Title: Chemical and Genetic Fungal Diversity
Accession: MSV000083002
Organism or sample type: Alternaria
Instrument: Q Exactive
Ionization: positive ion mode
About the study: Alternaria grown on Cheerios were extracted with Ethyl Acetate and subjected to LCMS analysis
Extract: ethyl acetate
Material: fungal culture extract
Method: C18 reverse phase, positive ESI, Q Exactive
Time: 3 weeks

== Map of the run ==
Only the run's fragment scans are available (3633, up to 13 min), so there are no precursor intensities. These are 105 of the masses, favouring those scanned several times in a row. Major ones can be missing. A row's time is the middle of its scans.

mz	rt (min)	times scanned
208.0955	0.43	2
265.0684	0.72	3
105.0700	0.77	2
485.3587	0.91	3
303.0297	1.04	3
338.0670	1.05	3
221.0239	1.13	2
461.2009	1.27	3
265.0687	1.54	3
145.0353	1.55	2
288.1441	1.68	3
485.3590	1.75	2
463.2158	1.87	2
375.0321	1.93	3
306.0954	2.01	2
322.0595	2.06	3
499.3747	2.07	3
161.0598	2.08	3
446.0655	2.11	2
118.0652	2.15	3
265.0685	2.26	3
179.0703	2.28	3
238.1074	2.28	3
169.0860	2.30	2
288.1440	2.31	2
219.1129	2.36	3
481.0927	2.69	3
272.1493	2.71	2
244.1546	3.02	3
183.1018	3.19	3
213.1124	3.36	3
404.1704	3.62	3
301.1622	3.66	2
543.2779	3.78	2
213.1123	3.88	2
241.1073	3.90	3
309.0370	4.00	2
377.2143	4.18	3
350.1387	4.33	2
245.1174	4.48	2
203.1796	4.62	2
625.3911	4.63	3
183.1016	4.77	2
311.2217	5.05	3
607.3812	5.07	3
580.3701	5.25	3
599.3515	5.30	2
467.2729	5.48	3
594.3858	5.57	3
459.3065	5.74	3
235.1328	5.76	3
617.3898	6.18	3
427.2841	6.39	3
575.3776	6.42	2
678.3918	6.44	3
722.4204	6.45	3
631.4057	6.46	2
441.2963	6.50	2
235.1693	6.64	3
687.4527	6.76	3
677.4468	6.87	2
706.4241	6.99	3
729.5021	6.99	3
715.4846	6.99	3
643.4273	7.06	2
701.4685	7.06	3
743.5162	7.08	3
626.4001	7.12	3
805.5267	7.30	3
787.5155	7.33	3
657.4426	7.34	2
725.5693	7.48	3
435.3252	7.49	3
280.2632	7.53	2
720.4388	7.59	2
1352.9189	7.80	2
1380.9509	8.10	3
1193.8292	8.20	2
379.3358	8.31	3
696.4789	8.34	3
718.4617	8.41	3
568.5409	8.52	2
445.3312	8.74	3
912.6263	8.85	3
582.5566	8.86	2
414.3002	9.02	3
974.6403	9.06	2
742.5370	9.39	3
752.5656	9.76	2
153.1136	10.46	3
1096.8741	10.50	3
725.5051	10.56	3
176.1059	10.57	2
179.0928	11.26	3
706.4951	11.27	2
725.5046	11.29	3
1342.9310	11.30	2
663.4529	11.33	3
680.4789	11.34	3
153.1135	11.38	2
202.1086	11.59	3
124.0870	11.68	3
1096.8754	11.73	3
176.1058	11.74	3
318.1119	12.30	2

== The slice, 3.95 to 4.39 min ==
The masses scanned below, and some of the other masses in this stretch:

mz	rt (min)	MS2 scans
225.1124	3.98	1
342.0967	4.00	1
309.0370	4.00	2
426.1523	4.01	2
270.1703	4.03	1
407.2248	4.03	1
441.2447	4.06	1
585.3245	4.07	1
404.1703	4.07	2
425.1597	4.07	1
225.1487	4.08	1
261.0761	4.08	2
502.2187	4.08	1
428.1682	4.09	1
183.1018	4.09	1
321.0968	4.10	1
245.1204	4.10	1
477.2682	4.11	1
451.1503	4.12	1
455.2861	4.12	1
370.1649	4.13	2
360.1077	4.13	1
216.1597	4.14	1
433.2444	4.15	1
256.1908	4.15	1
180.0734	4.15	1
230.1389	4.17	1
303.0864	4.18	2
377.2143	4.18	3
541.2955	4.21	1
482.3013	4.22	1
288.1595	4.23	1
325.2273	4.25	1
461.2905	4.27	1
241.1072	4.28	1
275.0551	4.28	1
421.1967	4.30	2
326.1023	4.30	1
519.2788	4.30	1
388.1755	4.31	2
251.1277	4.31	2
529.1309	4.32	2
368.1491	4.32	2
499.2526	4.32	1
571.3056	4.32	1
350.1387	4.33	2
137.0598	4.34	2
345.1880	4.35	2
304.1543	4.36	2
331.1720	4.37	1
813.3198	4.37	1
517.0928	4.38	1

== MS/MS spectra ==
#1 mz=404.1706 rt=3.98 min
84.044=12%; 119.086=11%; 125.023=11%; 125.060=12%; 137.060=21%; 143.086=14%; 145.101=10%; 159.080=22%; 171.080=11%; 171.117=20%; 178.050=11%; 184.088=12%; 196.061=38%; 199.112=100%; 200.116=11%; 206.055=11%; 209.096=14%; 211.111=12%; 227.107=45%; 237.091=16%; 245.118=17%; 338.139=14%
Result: The ion is C21H26NO7+.
Peak assignments:
- m/z 84.044 C4H6NO+
- m/z 119.086 C9H11+
- m/z 125.023 C6H5O3+
- m/z 125.060 C7H9O2+
- m/z 137.060 C8H9O2+
- m/z 143.086 C11H11+
- m/z 145.101 C11H13+
- m/z 159.080 C11H11O+
- m/z 171.080 C12H11O+
- m/z 171.117 C13H15+
- m/z 178.050 C9H8NO3+
- m/z 184.088 C13H12O+•
- m/z 196.061 C9H10NO4+
- m/z 199.112 C14H15O+
- m/z 209.096 C15H13O+
- m/z 211.111 C15H15O+
- m/z 227.107 C15H15O2+
- m/z 237.091 C16H13O2+
- m/z 245.118 C15H17O3+
- m/z 338.139 C20H20NO4+

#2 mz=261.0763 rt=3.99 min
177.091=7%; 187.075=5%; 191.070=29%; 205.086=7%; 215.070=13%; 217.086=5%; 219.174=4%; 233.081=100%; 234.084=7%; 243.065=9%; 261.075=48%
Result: The ion is C14H13O5+.
Peak assignments:
- m/z 177.091 C11H13O2+ loss of C3O3
- m/z 187.075 C12H11O2+ loss of C2H2O3
- m/z 191.070 C11H11O3+ loss of C3H2O2
- m/z 205.086 C12H13O3+ loss of C2O2
- m/z 215.070 C13H11O3+ loss of CH2O2
- m/z 217.086 C13H13O3+ loss of CO2
- m/z 233.081 C13H13O4+ loss of CO
- m/z 243.065 C14H11O4+ loss of H2O
- m/z 261.075 C14H13O5+ precursor

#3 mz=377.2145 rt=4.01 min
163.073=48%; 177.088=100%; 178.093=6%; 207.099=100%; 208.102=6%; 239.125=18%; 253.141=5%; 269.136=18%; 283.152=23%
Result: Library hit: COCN(CO)c1nc(N(COC)COC)nc(N(COC)COC)n1; C14H28N6O6; [M+H]+.
Peak assignments:
- m/z 163.073 C6H7N6+
- m/z 177.088 C7H9N6+
- m/z 207.099 C8H11N6O+
- m/z 269.136 C12H19N3O4+•
- m/z 283.152 C11H19N6O3+

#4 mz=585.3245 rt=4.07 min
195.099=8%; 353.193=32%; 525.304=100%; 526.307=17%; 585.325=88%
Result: Likely formula C28H50O11 ([M+Na]+, ion C28H50NaO11+). Likely class: Prenol lipids.
Peak assignments:
- m/z 195.099 C9H16NaO3+
- m/z 353.193 C17H30NaO6+
- m/z 525.304 C26H46NaO9+ loss of C2H4O2
- m/z 585.325 C28H50NaO11+ precursor

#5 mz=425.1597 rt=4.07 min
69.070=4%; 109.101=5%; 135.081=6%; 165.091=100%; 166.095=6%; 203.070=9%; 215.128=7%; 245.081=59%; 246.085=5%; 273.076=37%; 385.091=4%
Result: Best ion formula, uncertain: C24H25O7+. A better scan would help confirm this.
Peak assignments:
- m/z 69.070 C5H9+
- m/z 109.101 C8H13+
- m/z 135.081 C9H11O+
- m/z 165.091 C10H13O2+
- m/z 203.070 C12H11O3+
- m/z 245.081 C14H13O4+
- m/z 273.076 C15H13O5+

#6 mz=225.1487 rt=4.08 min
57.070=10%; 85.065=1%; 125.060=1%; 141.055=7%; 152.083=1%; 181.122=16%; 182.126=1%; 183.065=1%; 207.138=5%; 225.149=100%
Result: The ion is C13H21O3+.
Peak assignments:
- m/z 57.070 C4H9+
- m/z 85.065 C5H9O+
- m/z 125.060 C7H9O2+
- m/z 141.055 C7H9O3+ loss of C6H12
- m/z 181.122 C11H17O2+ loss of C2H4O
- m/z 207.138 C13H19O2+ loss of H2O
- m/z 225.149 C13H21O3+ precursor

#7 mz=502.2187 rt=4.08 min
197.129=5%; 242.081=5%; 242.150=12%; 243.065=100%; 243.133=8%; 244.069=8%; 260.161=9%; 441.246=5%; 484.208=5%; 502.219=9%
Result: Tentative formulas, best first: C25H32N3O8+, score 0.62. Top candidate: [M+H]+ of C25H31N3O8. If C25H32N3O8+: fragments: 484.208 C25H30N3O7+, 260.161 C11H22N3O4+, 243.133 C11H19N2O4+, 243.065 C14H11O4+, 242.150 C11H20N3O3+, 242.081 C14H12NO3+, 197.129 C10H17N2O2+. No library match.

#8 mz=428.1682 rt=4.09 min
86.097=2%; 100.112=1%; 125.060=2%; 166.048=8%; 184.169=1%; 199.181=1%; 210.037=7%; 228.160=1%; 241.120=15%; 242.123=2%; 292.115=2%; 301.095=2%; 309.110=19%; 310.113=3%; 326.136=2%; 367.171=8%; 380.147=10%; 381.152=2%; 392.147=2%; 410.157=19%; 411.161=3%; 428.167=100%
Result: Likely formula C21H27NO7 ([M+Na]+, ion C21H27NNaO7+).
Peak assignments:
- m/z 86.097 C5H12N+
- m/z 100.112 C6H14N+
- m/z 125.060 C7H9O2+
- m/z 166.048 C6H9NNaO3+
- m/z 184.169 C11H22NO+
- m/z 210.037 C7H9NNaO5+
- m/z 228.160 C12H22NO3+
- m/z 241.120 C14H18NaO2+
- m/z 292.115 C13H19NNaO5+
- m/z 301.095 C16H15NO5+•
- m/z 309.110 C17H18NaO4+
- m/z 326.136 C17H21NNaO4+
- m/z 380.147 C20H23NNaO5+ loss of CH4O2
- m/z 410.157 C21H25NNaO6+ loss of H2O
- m/z 428.167 C21H27NNaO7+ precursor

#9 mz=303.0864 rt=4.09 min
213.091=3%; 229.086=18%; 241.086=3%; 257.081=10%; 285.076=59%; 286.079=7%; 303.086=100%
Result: The ion is C16H15O6+.
Peak assignments:
- m/z 213.091 C14H13O2+ loss of C2H2O4
- m/z 229.086 C14H13O3+ loss of C2H2O3
- m/z 241.086 C15H13O3+ loss of CH2O3
- m/z 257.081 C15H13O4+ loss of CH2O2
- m/z 285.076 C16H13O5+ loss of H2O
- m/z 303.086 C16H15O6+ precursor

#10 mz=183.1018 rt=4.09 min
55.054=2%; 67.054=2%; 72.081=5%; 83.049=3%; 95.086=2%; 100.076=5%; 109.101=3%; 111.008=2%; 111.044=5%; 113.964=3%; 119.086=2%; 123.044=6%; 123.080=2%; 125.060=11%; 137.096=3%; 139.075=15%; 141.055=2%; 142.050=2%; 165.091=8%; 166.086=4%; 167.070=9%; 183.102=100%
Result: The ion is C10H15O3+.
Peak assignments:
- m/z 55.054 C4H7+
- m/z 67.054 C5H7+
- m/z 83.049 C5H7O+
- m/z 95.086 C7H11+ loss of C3H4O3
- m/z 109.101 C8H13+ loss of C2H2O3
- m/z 111.008 C5H3O3+ loss of C5H12
- m/z 111.044 C6H7O2+ loss of C4H8O
- m/z 119.086 C9H11+ loss of CH2O2 + H2O
- m/z 123.044 C7H7O2+ loss of C3H8O
- m/z 123.080 C8H11O+ loss of C2H4O2
- m/z 125.060 C7H9O2+ loss of C3H6O
- m/z 137.096 C9H13O+ loss of CH2O2
- m/z 139.075 C8H11O2+ loss of C2H4O
- m/z 141.055 C7H9O3+ loss of C3H6
- m/z 165.091 C10H13O2+ loss of H2O
- m/z 167.070 C9H11O3+ loss of CH4
- m/z 183.102 C10H15O3+ precursor

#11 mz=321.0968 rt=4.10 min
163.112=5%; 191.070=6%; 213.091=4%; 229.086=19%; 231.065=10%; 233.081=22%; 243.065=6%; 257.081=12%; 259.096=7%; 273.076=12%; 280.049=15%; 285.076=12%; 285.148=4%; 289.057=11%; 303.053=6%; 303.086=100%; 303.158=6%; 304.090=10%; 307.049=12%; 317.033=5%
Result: Likely formula C16H16O7 ([M+H]+, ion C16H17O7+).
Peak assignments:
- m/z 191.070 C11H11O3+
- m/z 213.091 C14H13O2+
- m/z 229.086 C14H13O3+ loss of C2H4O4
- m/z 231.065 C13H11O4+ loss of C3H6O3
- m/z 233.081 C13H13O4+ loss of C3H4O3
- m/z 243.065 C14H11O4+ loss of C2H6O3
- m/z 257.081 C15H13O4+ loss of CH2O2 + H2O
- m/z 259.096 C15H15O4+ loss of CH2O3
- m/z 273.076 C15H13O5+ loss of CH4O2
- m/z 285.076 C16H13O5+ loss of 2 H2O
- m/z 303.086 C16H15O6+ loss of H2O

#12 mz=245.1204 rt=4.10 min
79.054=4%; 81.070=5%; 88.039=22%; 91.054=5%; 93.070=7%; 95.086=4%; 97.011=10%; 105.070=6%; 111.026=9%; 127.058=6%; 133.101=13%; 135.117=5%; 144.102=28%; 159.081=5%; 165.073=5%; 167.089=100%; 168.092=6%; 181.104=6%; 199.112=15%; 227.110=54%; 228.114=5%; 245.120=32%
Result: The ion is C12H21O3S+.
Peak assignments:
- m/z 79.054 C6H7+
- m/z 81.070 C6H9+
- m/z 91.054 C7H7+
- m/z 93.070 C7H9+
- m/z 95.086 C7H11+
- m/z 97.011 C5H5S+
- m/z 105.070 C8H9+
- m/z 111.026 C6H7S+
- m/z 127.058 C7H11S+
- m/z 133.101 C10H13+
- m/z 135.117 C10H15+
- m/z 159.081 C11H11O+
- m/z 165.073 C10H13S+
- m/z 167.089 C10H15S+ loss of C2H6O3
- m/z 181.104 C11H17S+ loss of CH2O2 + H2O
- m/z 227.110 C12H19O2S+ loss of H2O
- m/z 245.120 C12H21O3S+ precursor

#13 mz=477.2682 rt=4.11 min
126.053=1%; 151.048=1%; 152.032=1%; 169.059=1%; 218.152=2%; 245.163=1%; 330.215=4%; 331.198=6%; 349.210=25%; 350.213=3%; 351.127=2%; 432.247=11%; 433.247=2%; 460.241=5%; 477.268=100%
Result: Likely formula C22H38N4O6 ([M+Na]+, ion C22H38N4NaO6+). Likely class: Carboxylic acids and derivatives.
Peak assignments:
- m/z 126.053 C4H9NNaO2+
- m/z 151.048 C5H8N2NaO2+
- m/z 152.032 C5H7NNaO3+
- m/z 169.059 C5H10N2NaO3+
- m/z 218.152 C12H21NNaO+
- m/z 245.163 C13H22N2NaO+
- m/z 330.215 C17H29N3NaO2+
- m/z 351.127 C13H20N4NaO6+
- m/z 432.247 C21H35N3NaO5+ loss of CH3NO
- m/z 460.241 C22H35N3NaO6+ loss of NH3
- m/z 477.268 C22H38N4NaO6+ precursor

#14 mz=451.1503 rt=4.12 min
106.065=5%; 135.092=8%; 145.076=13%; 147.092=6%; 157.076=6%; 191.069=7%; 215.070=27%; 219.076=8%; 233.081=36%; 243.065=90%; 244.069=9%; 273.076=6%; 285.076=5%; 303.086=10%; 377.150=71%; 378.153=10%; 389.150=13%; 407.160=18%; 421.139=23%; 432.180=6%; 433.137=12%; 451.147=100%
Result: Losses from the precursor: CH2O to 421.139, CO2 to 407.160, C2H2O3 to 377.150. Tentative formulas, best first: C24H23N2O7+, score 0.71. Top candidate: [M+H]+ of C24H22N2O7. If C24H23N2O7+: assigned ions: 421.139 C23H21N2O6+, 407.160 C23H23N2O5+, 389.150 C23H21N2O4+, 377.150 C22H21N2O4+, 303.086 C16H15O6+, 285.076 C16H13O5+, 273.076 C15H13O5+, 243.065 C14H11O4+, 233.081 C13H13O4+, 219.076 C11H11N2O3+, 215.070 C13H11O3+, 157.076 C10H9N2+, 147.092 C9H11N2+, 145.076 C9H9N2+, 135.092 C8H11N2+, 106.065 C7H8N+. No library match.

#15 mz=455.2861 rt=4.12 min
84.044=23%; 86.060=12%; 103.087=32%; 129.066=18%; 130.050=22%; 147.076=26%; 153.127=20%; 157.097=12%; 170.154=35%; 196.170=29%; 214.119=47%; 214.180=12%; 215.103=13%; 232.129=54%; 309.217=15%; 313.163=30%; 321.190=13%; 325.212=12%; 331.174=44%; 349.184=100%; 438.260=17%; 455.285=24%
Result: Appears at about the same time as scan 13, and the two masses fit one molecule, C22H38N4O6, as [M+Na]+ there and [M+H]+ here. That would make the ion C22H39N4O6+.
Peak assignments:
- m/z 84.044 C4H6NO+
- m/z 86.060 C4H8NO+
- m/z 103.087 C4H11N2O+
- m/z 129.066 C5H9N2O2+
- m/z 130.050 C5H8NO3+
- m/z 147.076 C5H11N2O3+
- m/z 153.127 C10H17O+
- m/z 157.097 C7H13N2O2+
- m/z 170.154 C10H20NO+
- m/z 196.170 C12H22NO+
- m/z 214.119 C9H16N3O3+
- m/z 214.180 C12H24NO2+
- m/z 215.103 C9H15N2O4+
- m/z 232.129 C9H18N3O4+
- m/z 309.217 C17H29N2O3+
- m/z 325.212 C17H29N2O4+
- m/z 331.174 C14H25N3O6+•
- m/z 438.260 C22H36N3O6+ loss of NH3
- m/z 455.285 C22H39N4O6+ precursor

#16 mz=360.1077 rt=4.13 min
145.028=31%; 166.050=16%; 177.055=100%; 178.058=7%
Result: Likely formula C18H17NO7 ([M+H]+, ion C18H18NO7+). Likely class: Cinnamic acids and derivatives.
Peak assignments:
- m/z 145.028 C9H5O2+
- m/z 166.050 C8H8NO3+
- m/z 177.055 C10H9O3+

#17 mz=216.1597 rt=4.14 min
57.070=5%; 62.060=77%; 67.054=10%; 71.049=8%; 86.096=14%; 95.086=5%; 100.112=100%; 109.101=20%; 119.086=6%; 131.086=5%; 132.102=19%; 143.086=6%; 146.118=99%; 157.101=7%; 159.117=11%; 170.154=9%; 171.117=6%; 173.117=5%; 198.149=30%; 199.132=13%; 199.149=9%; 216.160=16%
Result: Likely formula C11H21NO3 ([M+H]+, ion C11H22NO3+).
Peak assignments:
- m/z 57.070 C4H9+
- m/z 62.060 C2H8NO+
- m/z 67.054 C5H7+
- m/z 71.049 C4H7O+
- m/z 86.096 C5H12N+
- m/z 95.086 C7H11+
- m/z 100.112 C6H14N+
- m/z 109.101 C8H13+
- m/z 119.086 C9H11+
- m/z 131.086 C10H11+
- m/z 132.102 C6H14NO2+ loss of C5H8O
- m/z 146.118 C7H16NO2+ loss of C4H6O
- m/z 170.154 C10H20NO+ loss of CH2O2
- m/z 173.117 C9H17O3+ loss of C2H5N
- m/z 198.149 C11H20NO2+ loss of H2O
- m/z 199.132 C11H19O3+ loss of NH3
- m/z 216.160 C11H22NO3+ precursor
Possible structures for C11H21NO3 [M+H]+ (probability):
- 2-(butanoylamino)heptanoic acid, CCCCCC(NC(=O)CCC)C(=O)O 0.47
- Ala-C8:0, CCCCCCCC(=O)NC(C)C(=O)O 0.03
- other 0.50

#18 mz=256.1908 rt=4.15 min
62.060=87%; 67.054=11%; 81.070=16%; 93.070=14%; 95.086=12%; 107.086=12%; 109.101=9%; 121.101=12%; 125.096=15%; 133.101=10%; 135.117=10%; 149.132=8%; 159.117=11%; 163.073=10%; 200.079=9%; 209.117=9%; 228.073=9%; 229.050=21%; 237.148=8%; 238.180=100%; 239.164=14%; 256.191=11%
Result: Tentatively the lipid NAE 12:2;O (C14H25NO3, [M+H]+).
Peak assignments:
- m/z 62.060 C2H8NO+
- m/z 67.054 C5H7+
- m/z 81.070 C6H9+
- m/z 93.070 C7H9+
- m/z 95.086 C7H11+
- m/z 107.086 C8H11+
- m/z 109.101 C8H13+
- m/z 121.101 C9H13+
- m/z 125.096 C8H13O+
- m/z 133.101 C10H13+
- m/z 135.117 C10H15+
- m/z 149.132 C11H17+
- m/z 159.117 C12H15+
- m/z 238.180 C14H24NO2+ loss of H2O
- m/z 239.164 C14H23O3+ loss of NH3
- m/z 256.191 C14H26NO3+ precursor

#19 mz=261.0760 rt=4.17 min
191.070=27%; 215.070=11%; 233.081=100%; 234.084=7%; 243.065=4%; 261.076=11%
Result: The ion is C14H13O5+.
Peak assignments:
- m/z 191.070 C11H11O3+ loss of C3H2O2
- m/z 215.070 C13H11O3+ loss of CH2O2
- m/z 233.081 C13H13O4+ loss of CO
- m/z 243.065 C14H11O4+ loss of H2O
- m/z 261.076 C14H13O5+ precursor

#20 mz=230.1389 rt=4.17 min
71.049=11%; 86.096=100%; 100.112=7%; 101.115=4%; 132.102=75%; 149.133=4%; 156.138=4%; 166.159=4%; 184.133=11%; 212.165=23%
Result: Likely formula C11H19NO4 ([M+H]+, ion C11H20NO4+). Likely class: Carboxylic acids and derivatives.
Peak assignments:
- m/z 71.049 C4H7O+
- m/z 86.096 C5H12N+
- m/z 100.112 C6H14N+
- m/z 132.102 C6H14NO2+ loss of C5H6O2
- m/z 156.138 C9H18NO+ loss of C2H2O3
- m/z 184.133 C10H18NO2+ loss of CH2O2

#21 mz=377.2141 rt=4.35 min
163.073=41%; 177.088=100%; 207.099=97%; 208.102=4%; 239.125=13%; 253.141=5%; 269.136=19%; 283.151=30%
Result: [M+H]+ of C14H28N6O6; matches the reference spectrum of COCN(CO)c1nc(N(COC)COC)nc(N(COC)COC)n1.
Peak assignments:
- m/z 163.073 C6H7N6+
- m/z 177.088 C7H9N6+
- m/z 207.099 C8H11N6O+
- m/z 283.151 C11H19N6O3+

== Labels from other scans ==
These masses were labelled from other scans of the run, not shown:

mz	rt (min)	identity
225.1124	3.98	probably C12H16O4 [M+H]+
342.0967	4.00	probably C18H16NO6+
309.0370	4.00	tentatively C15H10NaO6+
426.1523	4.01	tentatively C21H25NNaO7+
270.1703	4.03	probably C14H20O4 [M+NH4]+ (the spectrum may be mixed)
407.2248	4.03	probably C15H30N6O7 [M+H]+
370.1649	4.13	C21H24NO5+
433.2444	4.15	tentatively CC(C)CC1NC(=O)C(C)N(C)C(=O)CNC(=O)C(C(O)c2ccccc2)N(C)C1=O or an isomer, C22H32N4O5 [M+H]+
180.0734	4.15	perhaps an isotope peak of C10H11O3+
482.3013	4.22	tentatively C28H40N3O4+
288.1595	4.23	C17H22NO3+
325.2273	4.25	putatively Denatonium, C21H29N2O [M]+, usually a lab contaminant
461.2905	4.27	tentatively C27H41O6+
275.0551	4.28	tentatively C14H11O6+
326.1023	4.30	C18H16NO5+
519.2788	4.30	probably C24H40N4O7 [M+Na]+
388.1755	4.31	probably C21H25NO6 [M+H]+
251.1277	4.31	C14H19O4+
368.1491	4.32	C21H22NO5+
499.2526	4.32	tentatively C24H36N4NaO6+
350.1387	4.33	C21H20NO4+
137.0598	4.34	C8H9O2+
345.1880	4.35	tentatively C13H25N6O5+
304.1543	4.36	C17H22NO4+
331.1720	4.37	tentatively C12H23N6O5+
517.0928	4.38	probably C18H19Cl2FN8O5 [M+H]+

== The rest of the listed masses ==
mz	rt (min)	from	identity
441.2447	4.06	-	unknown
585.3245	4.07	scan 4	probably C28H50O11 [M+Na]+
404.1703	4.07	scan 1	C21H26NO7+
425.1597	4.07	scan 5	tentatively C24H25O7+
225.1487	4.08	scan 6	C13H21O3+
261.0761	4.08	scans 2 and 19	C14H13O5+
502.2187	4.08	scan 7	unknown
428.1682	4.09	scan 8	probably C21H27NO7 [M+Na]+
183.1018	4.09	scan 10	C10H15O3+
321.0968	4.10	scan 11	probably C16H16O7 [M+H]+
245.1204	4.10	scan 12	C12H21O3S+
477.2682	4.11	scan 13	probably C22H38N4O6 [M+Na]+
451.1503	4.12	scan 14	unknown
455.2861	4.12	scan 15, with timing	probably [M+H]+ of the molecule that gives 477.2682 (C22H38N4O6)
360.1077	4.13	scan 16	probably C18H17NO7 [M+H]+
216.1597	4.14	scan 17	probably C11H21NO3 [M+H]+
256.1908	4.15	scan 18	tentatively NAE 12:2;O, C14H25NO3 [M+H]+
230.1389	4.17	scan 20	probably C11H19NO4 [M+H]+
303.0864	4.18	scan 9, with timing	probably [M+H-H2O]+ of the molecule that gives 321.0968 (C16H16O7)
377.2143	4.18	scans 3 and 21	putatively COCN(CO)c1nc(N(COC)COC)nc(N(COC)COC)n1, C14H28N6O6 [M+H]+, usually a lab contaminant
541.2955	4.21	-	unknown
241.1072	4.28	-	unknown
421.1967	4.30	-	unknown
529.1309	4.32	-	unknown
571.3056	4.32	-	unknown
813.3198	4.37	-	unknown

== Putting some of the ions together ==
- At 4.10 min, 2 masses probably come from one molecule, C16H16O7: 321.0968 [M+H]+ and 303.0864 [M+H-H2O]+.
- At 4.11 min, 2 masses probably come from one molecule, C22H38N4O6: 477.2682 [M+Na]+ and 455.2861 [M+H]+.